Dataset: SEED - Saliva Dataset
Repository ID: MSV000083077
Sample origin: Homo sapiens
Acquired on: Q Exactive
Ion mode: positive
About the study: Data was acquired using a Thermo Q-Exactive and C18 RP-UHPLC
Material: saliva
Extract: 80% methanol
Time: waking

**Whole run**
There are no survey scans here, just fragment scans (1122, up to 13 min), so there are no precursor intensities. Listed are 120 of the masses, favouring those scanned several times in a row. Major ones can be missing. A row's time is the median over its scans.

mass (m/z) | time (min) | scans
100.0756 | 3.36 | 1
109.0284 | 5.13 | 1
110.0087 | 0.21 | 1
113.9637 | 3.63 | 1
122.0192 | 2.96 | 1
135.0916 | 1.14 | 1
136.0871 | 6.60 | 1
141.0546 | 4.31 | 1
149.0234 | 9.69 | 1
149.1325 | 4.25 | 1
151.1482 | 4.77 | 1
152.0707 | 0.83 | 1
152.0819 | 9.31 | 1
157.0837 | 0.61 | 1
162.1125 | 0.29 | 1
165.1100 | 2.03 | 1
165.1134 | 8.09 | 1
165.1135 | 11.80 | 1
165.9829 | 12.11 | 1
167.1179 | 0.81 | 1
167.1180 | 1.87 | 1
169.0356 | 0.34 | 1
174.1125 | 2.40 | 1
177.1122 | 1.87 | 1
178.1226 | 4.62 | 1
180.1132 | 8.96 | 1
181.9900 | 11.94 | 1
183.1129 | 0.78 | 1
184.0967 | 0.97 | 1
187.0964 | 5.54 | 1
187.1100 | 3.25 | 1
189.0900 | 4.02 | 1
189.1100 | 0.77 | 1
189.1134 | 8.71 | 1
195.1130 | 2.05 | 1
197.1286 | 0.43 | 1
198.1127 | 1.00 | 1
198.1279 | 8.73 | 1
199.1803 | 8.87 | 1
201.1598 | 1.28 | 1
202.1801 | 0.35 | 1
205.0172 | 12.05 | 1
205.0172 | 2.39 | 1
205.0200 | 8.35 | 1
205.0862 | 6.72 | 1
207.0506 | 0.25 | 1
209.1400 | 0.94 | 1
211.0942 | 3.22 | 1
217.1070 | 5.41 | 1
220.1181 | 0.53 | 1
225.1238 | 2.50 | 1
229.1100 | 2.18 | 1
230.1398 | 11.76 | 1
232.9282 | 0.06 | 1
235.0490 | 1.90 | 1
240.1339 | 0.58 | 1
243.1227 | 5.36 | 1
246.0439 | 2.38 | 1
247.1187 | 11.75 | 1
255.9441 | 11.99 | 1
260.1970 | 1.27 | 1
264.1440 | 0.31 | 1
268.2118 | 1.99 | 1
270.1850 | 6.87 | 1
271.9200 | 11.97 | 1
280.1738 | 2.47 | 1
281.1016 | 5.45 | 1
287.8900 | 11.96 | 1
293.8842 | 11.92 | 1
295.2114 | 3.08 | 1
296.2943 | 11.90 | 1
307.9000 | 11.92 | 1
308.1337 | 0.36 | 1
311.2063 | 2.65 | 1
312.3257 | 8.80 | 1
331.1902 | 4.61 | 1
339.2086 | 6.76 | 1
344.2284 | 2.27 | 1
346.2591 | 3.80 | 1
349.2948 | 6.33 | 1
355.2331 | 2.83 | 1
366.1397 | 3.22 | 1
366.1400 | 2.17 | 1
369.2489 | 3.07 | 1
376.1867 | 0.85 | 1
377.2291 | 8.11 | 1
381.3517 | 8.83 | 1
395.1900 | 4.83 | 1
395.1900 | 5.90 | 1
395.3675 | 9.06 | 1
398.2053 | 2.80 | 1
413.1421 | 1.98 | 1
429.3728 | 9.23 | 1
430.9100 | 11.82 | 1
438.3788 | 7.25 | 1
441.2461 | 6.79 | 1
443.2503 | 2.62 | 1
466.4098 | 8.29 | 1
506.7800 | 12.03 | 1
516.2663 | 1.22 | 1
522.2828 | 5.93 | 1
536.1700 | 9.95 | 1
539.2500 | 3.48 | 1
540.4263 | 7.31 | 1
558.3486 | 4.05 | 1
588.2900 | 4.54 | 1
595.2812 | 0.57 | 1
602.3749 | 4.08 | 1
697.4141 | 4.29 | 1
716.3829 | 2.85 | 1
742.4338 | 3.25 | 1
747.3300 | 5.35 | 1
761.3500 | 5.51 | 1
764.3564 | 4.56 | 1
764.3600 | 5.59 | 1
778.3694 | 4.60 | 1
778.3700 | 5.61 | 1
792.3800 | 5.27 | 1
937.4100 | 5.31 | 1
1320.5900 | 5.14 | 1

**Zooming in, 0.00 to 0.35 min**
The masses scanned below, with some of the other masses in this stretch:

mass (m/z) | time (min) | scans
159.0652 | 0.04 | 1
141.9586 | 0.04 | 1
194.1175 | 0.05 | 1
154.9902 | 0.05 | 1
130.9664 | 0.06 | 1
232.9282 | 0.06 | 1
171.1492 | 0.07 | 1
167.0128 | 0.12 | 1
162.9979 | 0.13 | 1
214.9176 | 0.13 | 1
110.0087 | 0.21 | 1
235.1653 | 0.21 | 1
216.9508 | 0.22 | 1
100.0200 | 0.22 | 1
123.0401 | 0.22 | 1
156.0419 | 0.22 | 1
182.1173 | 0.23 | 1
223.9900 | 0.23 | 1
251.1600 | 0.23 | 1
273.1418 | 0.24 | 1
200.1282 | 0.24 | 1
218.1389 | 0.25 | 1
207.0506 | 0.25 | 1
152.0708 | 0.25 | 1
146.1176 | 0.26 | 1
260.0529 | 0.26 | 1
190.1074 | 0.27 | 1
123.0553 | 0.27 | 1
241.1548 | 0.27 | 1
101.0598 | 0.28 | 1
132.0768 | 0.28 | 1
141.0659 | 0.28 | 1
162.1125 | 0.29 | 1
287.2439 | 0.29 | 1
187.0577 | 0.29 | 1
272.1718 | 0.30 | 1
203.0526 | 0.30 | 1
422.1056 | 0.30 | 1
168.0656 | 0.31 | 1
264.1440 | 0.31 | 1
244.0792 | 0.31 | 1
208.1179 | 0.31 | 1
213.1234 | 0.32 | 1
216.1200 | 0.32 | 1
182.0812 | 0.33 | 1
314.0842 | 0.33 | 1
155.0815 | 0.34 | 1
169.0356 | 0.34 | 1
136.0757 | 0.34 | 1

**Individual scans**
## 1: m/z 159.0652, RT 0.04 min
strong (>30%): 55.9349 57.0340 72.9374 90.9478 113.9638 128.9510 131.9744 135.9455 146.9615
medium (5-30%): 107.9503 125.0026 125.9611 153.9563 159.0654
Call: Tentative composition C7H11O4+. This scan alone may not settle the call. Some main peaks are unassigned, so the spectrum may be mixed.

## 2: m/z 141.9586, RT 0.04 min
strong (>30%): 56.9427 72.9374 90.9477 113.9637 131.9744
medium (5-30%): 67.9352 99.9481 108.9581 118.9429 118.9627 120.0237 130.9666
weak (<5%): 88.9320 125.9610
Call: Likely inorganic or metal-containing ion. Estimated probability 0.80.

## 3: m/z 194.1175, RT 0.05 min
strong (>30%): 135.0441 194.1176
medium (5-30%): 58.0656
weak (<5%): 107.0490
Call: [M]+ of C11H16NO2; best candidate, uncertain: (4-carboxyphenyl)methyl-trimethylazanium, C[N+](C)(C)Cc1ccc(C(=O)O)cc1. Estimated probability 0.58.
Peak formulas, by exact mass:
- 194.1176 C11H16NO2+ precursor
- 135.0441 C8H7O2+ (loss of C3H9N)
- 107.0490 C7H7O+ (loss of C4H9NO)
- 58.0656 C3H8N+
Structure candidates for C11H16NO2 [M]+, most likely first:
- (4-carboxyphenyl)methyl-trimethylazanium, C[N+](C)(C)Cc1ccc(C(=O)O)cc1, p=0.58
- (3-carboxyphenyl)methyl-trimethylazanium, C[N+](C)(C)Cc1cccc(C(=O)O)c1, p=0.06
- something else, p=0.36

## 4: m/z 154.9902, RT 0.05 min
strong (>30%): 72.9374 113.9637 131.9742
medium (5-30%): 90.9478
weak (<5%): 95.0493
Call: Likely inorganic or metal-containing ion. Estimated probability 0.80.

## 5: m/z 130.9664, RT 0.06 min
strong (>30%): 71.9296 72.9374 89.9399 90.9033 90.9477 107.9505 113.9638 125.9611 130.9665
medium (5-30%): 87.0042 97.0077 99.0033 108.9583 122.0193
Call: Reads as iron adduct ion (FeC2H5NO2+). Estimated probability 0.97.

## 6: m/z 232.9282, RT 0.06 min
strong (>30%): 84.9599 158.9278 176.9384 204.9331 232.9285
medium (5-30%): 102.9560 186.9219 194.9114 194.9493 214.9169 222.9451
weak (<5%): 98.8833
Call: Likely inorganic or metal-containing ion. Estimated probability 0.80.

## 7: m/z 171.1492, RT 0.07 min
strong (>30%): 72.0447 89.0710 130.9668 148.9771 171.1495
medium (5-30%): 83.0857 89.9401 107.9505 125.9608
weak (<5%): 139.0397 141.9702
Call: [M+H]+ of C9H18N2O; best candidate, uncertain: 3-Cyclohexyl-1,1-dimethylurea, CN(C)C(=O)NC1CCCCC1.

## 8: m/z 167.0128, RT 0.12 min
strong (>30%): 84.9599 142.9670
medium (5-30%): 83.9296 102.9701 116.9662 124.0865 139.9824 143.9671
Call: Likely inorganic or metal-containing ion. This scan alone may not settle the call. Estimated probability 0.78.

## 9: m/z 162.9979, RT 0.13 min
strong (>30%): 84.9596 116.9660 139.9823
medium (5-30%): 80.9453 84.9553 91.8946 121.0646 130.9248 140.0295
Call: Likely inorganic or metal-containing ion. Estimated probability 0.80.

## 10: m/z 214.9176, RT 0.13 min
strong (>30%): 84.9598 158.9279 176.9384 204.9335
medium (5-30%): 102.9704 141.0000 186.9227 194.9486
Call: Likely inorganic or metal-containing ion. Estimated probability 0.80.

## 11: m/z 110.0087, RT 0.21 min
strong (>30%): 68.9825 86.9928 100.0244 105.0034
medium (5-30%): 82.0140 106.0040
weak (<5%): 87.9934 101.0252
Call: Reads as magnesium adduct ion (MgC3H4NO2+). Estimated probability 0.96.

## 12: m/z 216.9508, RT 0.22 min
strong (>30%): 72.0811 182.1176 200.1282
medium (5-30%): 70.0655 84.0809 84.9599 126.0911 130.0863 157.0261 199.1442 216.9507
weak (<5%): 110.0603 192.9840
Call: Likely inorganic or metal-containing ion. This scan alone may not settle the call. Estimated probability 0.78.

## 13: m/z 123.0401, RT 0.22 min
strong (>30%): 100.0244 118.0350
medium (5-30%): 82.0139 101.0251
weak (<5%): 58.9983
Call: Reads as magnesium adduct ion (MgC4H7N2O+). Estimated probability 0.89.

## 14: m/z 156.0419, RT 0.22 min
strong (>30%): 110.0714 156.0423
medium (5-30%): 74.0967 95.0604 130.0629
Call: Likely inorganic or metal-containing ion. This scan alone may not settle the call. Estimated probability 0.72.

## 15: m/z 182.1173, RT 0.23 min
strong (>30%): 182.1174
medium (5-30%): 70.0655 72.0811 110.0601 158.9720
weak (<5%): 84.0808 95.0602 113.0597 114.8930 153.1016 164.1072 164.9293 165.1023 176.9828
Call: Tentative composition C10H16NO2+. Estimated probability 0.81.
Peak formulas, by exact mass:
- 182.1174 C10H16NO2+ precursor
- 164.1072 C10H14NO+ (loss of H2O)
- 113.0597 C6H9O2+ (loss of C4H7N)
- 110.0601 C6H8NO+ (loss of C4H8O)
- 84.0808 C5H10N+ (loss of C5H6O2)
- 72.0811 C4H10N+
- 70.0655 C4H8N+

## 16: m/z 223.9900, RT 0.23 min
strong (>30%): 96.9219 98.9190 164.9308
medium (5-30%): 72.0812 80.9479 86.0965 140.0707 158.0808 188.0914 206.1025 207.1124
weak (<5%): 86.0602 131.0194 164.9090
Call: Formula: undetermined. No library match.

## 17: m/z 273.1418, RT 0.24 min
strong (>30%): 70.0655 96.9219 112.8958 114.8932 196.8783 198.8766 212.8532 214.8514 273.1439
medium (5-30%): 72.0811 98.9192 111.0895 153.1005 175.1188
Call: Neutral losses: C6H10O5 to 111.0895. Fragments with one fitting formula: 72.0811 C4H10N+, 70.0655 C4H8N+. Formula: undetermined. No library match.

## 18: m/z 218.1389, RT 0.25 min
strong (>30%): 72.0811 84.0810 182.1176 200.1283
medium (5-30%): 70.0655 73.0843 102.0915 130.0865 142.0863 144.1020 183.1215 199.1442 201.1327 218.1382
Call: Composition C10H20NO4+; not identified further. Estimated probability 0.99.
Peak formulas, by exact mass:
- 218.1382 C10H20NO4+ precursor
- 200.1283 C10H18NO3+ (loss of H2O)
- 182.1176 C10H16NO2+ (loss of 2 H2O)
- 144.1020 C7H14NO2+ (loss of C3H6O2)
- 142.0863 C7H12NO2+ (loss of C3H8O2)
- 130.0865 C6H12NO2+ (loss of C4H8O2)
- 102.0915 C5H12NO+
- 84.0810 C5H10N+
- 72.0811 C4H10N+
- 70.0655 C4H8N+

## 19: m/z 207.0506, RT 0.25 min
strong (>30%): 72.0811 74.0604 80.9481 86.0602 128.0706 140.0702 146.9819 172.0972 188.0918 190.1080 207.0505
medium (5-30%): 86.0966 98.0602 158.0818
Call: Fragments with one fitting formula: 128.0706 C6H10NO2+, 86.0602 C4H8NO+. Formula: undetermined. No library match.

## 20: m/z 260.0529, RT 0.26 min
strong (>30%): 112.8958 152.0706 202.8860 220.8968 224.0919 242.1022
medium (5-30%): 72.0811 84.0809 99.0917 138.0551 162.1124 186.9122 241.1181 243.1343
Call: Composition C6H15NO8P+; not identified further. This scan alone may not settle the call. Some main peaks are unassigned, so the spectrum may be mixed.

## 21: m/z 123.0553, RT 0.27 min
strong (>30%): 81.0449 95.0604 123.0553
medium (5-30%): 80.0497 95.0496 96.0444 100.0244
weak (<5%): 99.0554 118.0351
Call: Ion C6H7N2O+, likely [M+H]+ of C6H6N2O; structure open. Estimated probability 0.84.
Peak formulas, by exact mass:
- 123.0553 C6H7N2O+ precursor
- 96.0444 C5H6NO+ (loss of HCN)
- 95.0604 C5H7N2+ (loss of CO)
- 81.0449 C4H5N2+ (loss of C2H2O)
- 80.0497 C5H6N+ (loss of HNCO)
Structure candidates, most likely first:
- 2-Acetylpyrazine, CC(=O)c1cnccn1 as [M+H]+, p=0.40
- imidazole propionate, O=C(O)CCc1c[nH]cn1 as [M+H-H2O]+, p=0.07
- something else, p=0.53

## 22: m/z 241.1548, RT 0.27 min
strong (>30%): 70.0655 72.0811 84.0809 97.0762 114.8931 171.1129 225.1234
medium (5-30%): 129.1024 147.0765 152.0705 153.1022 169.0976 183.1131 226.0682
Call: Tentative composition C12H21N2O3+. Estimated probability 0.86.
Peak formulas, by exact mass:
- 225.1234 C11H17N2O3+ (loss of CH4)
- 183.1131 C9H15N2O2+ (loss of C3H6O)
- 171.1129 C8H15N2O2+ (loss of C4H6O)
- 169.0976 C8H13N2O2+ (loss of C4H8O)
- 153.1022 C8H13N2O+ (loss of C4H8O2)
- 152.0705 C8H10NO2+ (loss of C4H11NO)
- 147.0765 C5H11N2O3+ (loss of C7H10)
- 129.1024 C6H13N2O+
- 97.0762 C5H9N2+
- 84.0809 C5H10N+
- 72.0811 C4H10N+
- 70.0655 C4H8N+

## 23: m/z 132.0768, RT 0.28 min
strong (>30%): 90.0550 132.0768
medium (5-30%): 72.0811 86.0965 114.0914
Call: Likely Creatine, CN(CC(=O)O)C(=N)N (C4H9N3O2, [M+H]+). Estimated probability 0.82.
Peak formulas, by exact mass:
- 132.0768 C4H10N3O2+ precursor
- 90.0550 C3H8NO2+ (loss of CH2N2)
Structure candidates for C4H9N3O2 [M+H]+, most likely first:
- Creatine, CN(CC(=O)O)C(=N)N, p=0.82
- something else, p=0.18

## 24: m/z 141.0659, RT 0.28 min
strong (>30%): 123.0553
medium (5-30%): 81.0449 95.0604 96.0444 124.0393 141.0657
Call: [M+H]+ of C6H8N2O2; best candidate, uncertain: imidazole propionate, O=C(O)CCc1c[nH]cn1. Estimated probability 0.52. Class: Azoles.
Peak formulas, by exact mass:
- 141.0657 C6H9N2O2+ precursor
- 124.0393 C6H6NO2+ (loss of NH3)
- 123.0553 C6H7N2O+ (loss of H2O)
- 96.0444 C5H6NO+ (loss of CH3NO)
- 95.0604 C5H7N2+ (loss of CH2O2)
- 81.0449 C4H5N2+ (loss of C2H4O2)
Structure candidates for C6H8N2O2 [M+H]+, most likely first:
- imidazole propionate, O=C(O)CCc1c[nH]cn1, p=0.52
- 2-(1,2-dihydropyrazin-2-yl)acetic acid, O=C(O)CC1C=NC=CN1, p=0.05
- something else, p=0.43

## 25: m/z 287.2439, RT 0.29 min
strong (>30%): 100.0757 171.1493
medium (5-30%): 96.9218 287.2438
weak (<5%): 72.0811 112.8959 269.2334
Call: Likely N1,N12-Diacetylspermine, CC(=O)NCCCNCCCCNCCCNC(C)=O (C14H30N4O2, [M+H]+). Estimated probability 0.73.
Peak formulas, by exact mass:
- 287.2438 C14H31N4O2+ precursor
- 269.2334 C14H29N4O+ (loss of H2O)
- 171.1493 C9H19N2O+ (*CCCCNCCCNC(C)=O)
- 100.0757 C5H10NO+ (*CCCNC(C)=O)
- 72.0811 C4H10N+
Structure candidates for C14H30N4O2 [M+H]+, most likely first:
- N1,N12-Diacetylspermine, CC(=O)NCCCNCCCCNCCCNC(C)=O, p=0.73
- something else, p=0.27

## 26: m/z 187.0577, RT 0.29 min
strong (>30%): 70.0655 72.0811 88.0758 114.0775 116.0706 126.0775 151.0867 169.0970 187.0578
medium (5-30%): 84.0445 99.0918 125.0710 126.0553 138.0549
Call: Fragments with one fitting formula: 84.0445 C4H6NO+. Formula: undetermined. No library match.

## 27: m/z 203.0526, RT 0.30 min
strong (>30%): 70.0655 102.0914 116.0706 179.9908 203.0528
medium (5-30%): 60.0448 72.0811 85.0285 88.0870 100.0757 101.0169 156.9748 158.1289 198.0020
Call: Fragments with one fitting formula: 60.0448 C2H6NO+. Formula: undetermined. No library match.

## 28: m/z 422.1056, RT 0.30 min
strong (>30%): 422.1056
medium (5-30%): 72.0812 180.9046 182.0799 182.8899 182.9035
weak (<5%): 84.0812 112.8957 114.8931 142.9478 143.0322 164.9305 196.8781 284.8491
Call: Fragments with one fitting formula: 84.0812 C5H10N+, 72.0812 C4H10N+. Formula: undetermined. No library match.

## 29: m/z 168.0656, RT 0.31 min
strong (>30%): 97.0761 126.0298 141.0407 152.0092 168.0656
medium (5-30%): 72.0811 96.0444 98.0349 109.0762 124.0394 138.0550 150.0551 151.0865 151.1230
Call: Tentative composition C8H10NO3+.

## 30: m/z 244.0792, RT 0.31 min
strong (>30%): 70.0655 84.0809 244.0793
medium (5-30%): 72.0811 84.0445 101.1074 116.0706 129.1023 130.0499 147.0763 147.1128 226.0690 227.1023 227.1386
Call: Ion C8H15NNaO6+, likely [M+Na]+ of C8H15NO6; structure open. Estimated probability 0.93.
Peak formulas, by exact mass:
- 244.0793 C8H15NNaO6+ precursor
- 226.0690 C8H13NNaO5+ (loss of H2O)
- 130.0499 C5H8NO3+
- 116.0706 C5H10NO2+
- 84.0809 C5H10N+
- 84.0445 C4H6NO+
- 72.0811 C4H10N+
- 70.0655 C4H8N+

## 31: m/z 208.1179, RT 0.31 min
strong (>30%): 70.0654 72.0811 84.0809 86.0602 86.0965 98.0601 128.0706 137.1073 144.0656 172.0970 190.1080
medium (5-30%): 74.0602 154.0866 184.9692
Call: Ion C8H18NO5+, likely [M+H]+ of C8H17NO5; structure open. Estimated probability 0.93.
Peak formulas, by exact mass:
- 190.1080 C8H16NO4+ (loss of H2O)
- 172.0970 C8H14NO3+ (loss of 2 H2O)
- 154.0866 C8H12NO2+ (loss of 3 H2O)
- 144.0656 C6H10NO3+
- 128.0706 C6H10NO2+
- 98.0601 C5H8NO+
- 86.0965 C5H12N+
- 86.0602 C4H8NO+
- 84.0809 C5H10N+
- 74.0602 C3H8NO+
- 72.0811 C4H10N+
- 70.0654 C4H8N+

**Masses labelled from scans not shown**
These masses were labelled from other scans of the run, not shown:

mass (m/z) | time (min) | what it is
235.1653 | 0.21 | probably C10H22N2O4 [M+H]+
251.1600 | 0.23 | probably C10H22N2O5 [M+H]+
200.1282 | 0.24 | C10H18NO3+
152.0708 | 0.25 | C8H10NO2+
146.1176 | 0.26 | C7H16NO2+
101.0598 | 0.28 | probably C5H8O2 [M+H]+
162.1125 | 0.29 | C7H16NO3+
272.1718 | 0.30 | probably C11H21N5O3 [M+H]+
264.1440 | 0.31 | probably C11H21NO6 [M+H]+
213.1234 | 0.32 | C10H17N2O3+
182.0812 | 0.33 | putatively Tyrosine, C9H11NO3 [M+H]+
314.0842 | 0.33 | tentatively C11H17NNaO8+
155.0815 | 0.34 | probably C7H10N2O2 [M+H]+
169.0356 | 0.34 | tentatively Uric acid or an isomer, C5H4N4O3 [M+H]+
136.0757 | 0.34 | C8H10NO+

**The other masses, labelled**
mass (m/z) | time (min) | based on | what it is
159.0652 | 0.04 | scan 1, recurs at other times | tentatively C7H11O4+ (the spectrum may be mixed) (perhaps background, or a peak's tail)
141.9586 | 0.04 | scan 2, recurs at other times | probably an inorganic or metal-containing ion (perhaps background, or a peak's tail)
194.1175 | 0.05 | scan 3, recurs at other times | tentatively (4-carboxyphenyl)methyl-trimethylazanium, C11H16NO2 [M]+, usually a lab contaminant (perhaps background, or a peak's tail)
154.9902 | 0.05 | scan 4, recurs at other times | probably an inorganic or metal-containing ion (perhaps background, or a peak's tail)
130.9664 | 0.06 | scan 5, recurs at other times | probably an iron adduct ion (perhaps background, or a peak's tail)
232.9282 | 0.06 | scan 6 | probably an inorganic or metal-containing ion
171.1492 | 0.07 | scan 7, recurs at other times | tentatively 3-Cyclohexyl-1,1-dimethylurea, C9H18N2O [M+H]+ (perhaps background, or a peak's tail)
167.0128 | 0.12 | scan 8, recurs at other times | probably an inorganic or metal-containing ion (perhaps background, or a peak's tail)
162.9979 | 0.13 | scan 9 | probably an inorganic or metal-containing ion
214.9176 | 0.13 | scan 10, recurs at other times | probably an inorganic or metal-containing ion (perhaps background, or a peak's tail)
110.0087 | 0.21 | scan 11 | probably a magnesium adduct ion
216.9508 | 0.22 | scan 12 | probably an inorganic or metal-containing ion
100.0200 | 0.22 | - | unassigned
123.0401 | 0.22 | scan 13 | probably a magnesium adduct ion
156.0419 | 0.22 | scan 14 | probably an inorganic or metal-containing ion
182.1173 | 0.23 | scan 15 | tentatively C10H16NO2+
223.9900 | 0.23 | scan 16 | unassigned
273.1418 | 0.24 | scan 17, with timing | probably [M+Na]+ of the molecule that gives 251.1600 (C10H22N2O5)
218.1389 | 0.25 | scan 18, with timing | probably [M+H-NH3]+ of the molecule that gives 235.1653 (C10H22N2O4)
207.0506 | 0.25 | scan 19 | unassigned
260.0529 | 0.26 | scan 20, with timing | probably C6H15NO8P+ (the spectrum may be mixed), though it may just be [M+K]+ of the molecule that gives 244.0792 (C8H15NO6)
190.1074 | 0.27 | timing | probably [M+H-H2O]+ of the molecule that gives 208.1179 (C8H17NO5)
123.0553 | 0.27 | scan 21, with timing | probably [M+H-H2O]+ of the molecule that gives 141.0659 (tentatively imidazole propionate)
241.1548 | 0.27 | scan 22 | tentatively C12H21N2O3+
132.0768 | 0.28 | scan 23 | likely Creatine, C4H9N3O2 [M+H]+
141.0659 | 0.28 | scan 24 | tentatively imidazole propionate, C6H8N2O2 [M+H]+
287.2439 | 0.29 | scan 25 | likely N1,N12-Diacetylspermine, C14H30N4O2 [M+H]+
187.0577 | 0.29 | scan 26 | unassigned
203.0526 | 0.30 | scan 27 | unassigned
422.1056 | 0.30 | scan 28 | unassigned
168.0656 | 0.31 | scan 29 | tentatively C8H10NO3+
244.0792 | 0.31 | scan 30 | probably C8H15NO6 [M+Na]+
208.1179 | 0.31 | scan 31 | probably C8H17NO5 [M+H]+
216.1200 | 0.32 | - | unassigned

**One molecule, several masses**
- At 0.21 min, 2 masses probably come from one molecule, C10H22N2O4: 235.1653 [M+H]+ and 218.1389 [M+H-NH3]+.
- At 0.23 min, 2 masses probably come from one molecule, C10H22N2O5: 251.1600 [M+H]+ and 273.1418 [M+Na]+.
- At 0.28 min, 2 masses probably come from one molecule, tentatively imidazole propionate (C6H8N2O2): 141.0659 [M+H]+ and 123.0553 [M+H-H2O]+.
- At 0.31 min, 2 masses probably come from one molecule, C8H17NO5: 208.1179 [M+H]+ and 190.1074 [M+H-H2O]+.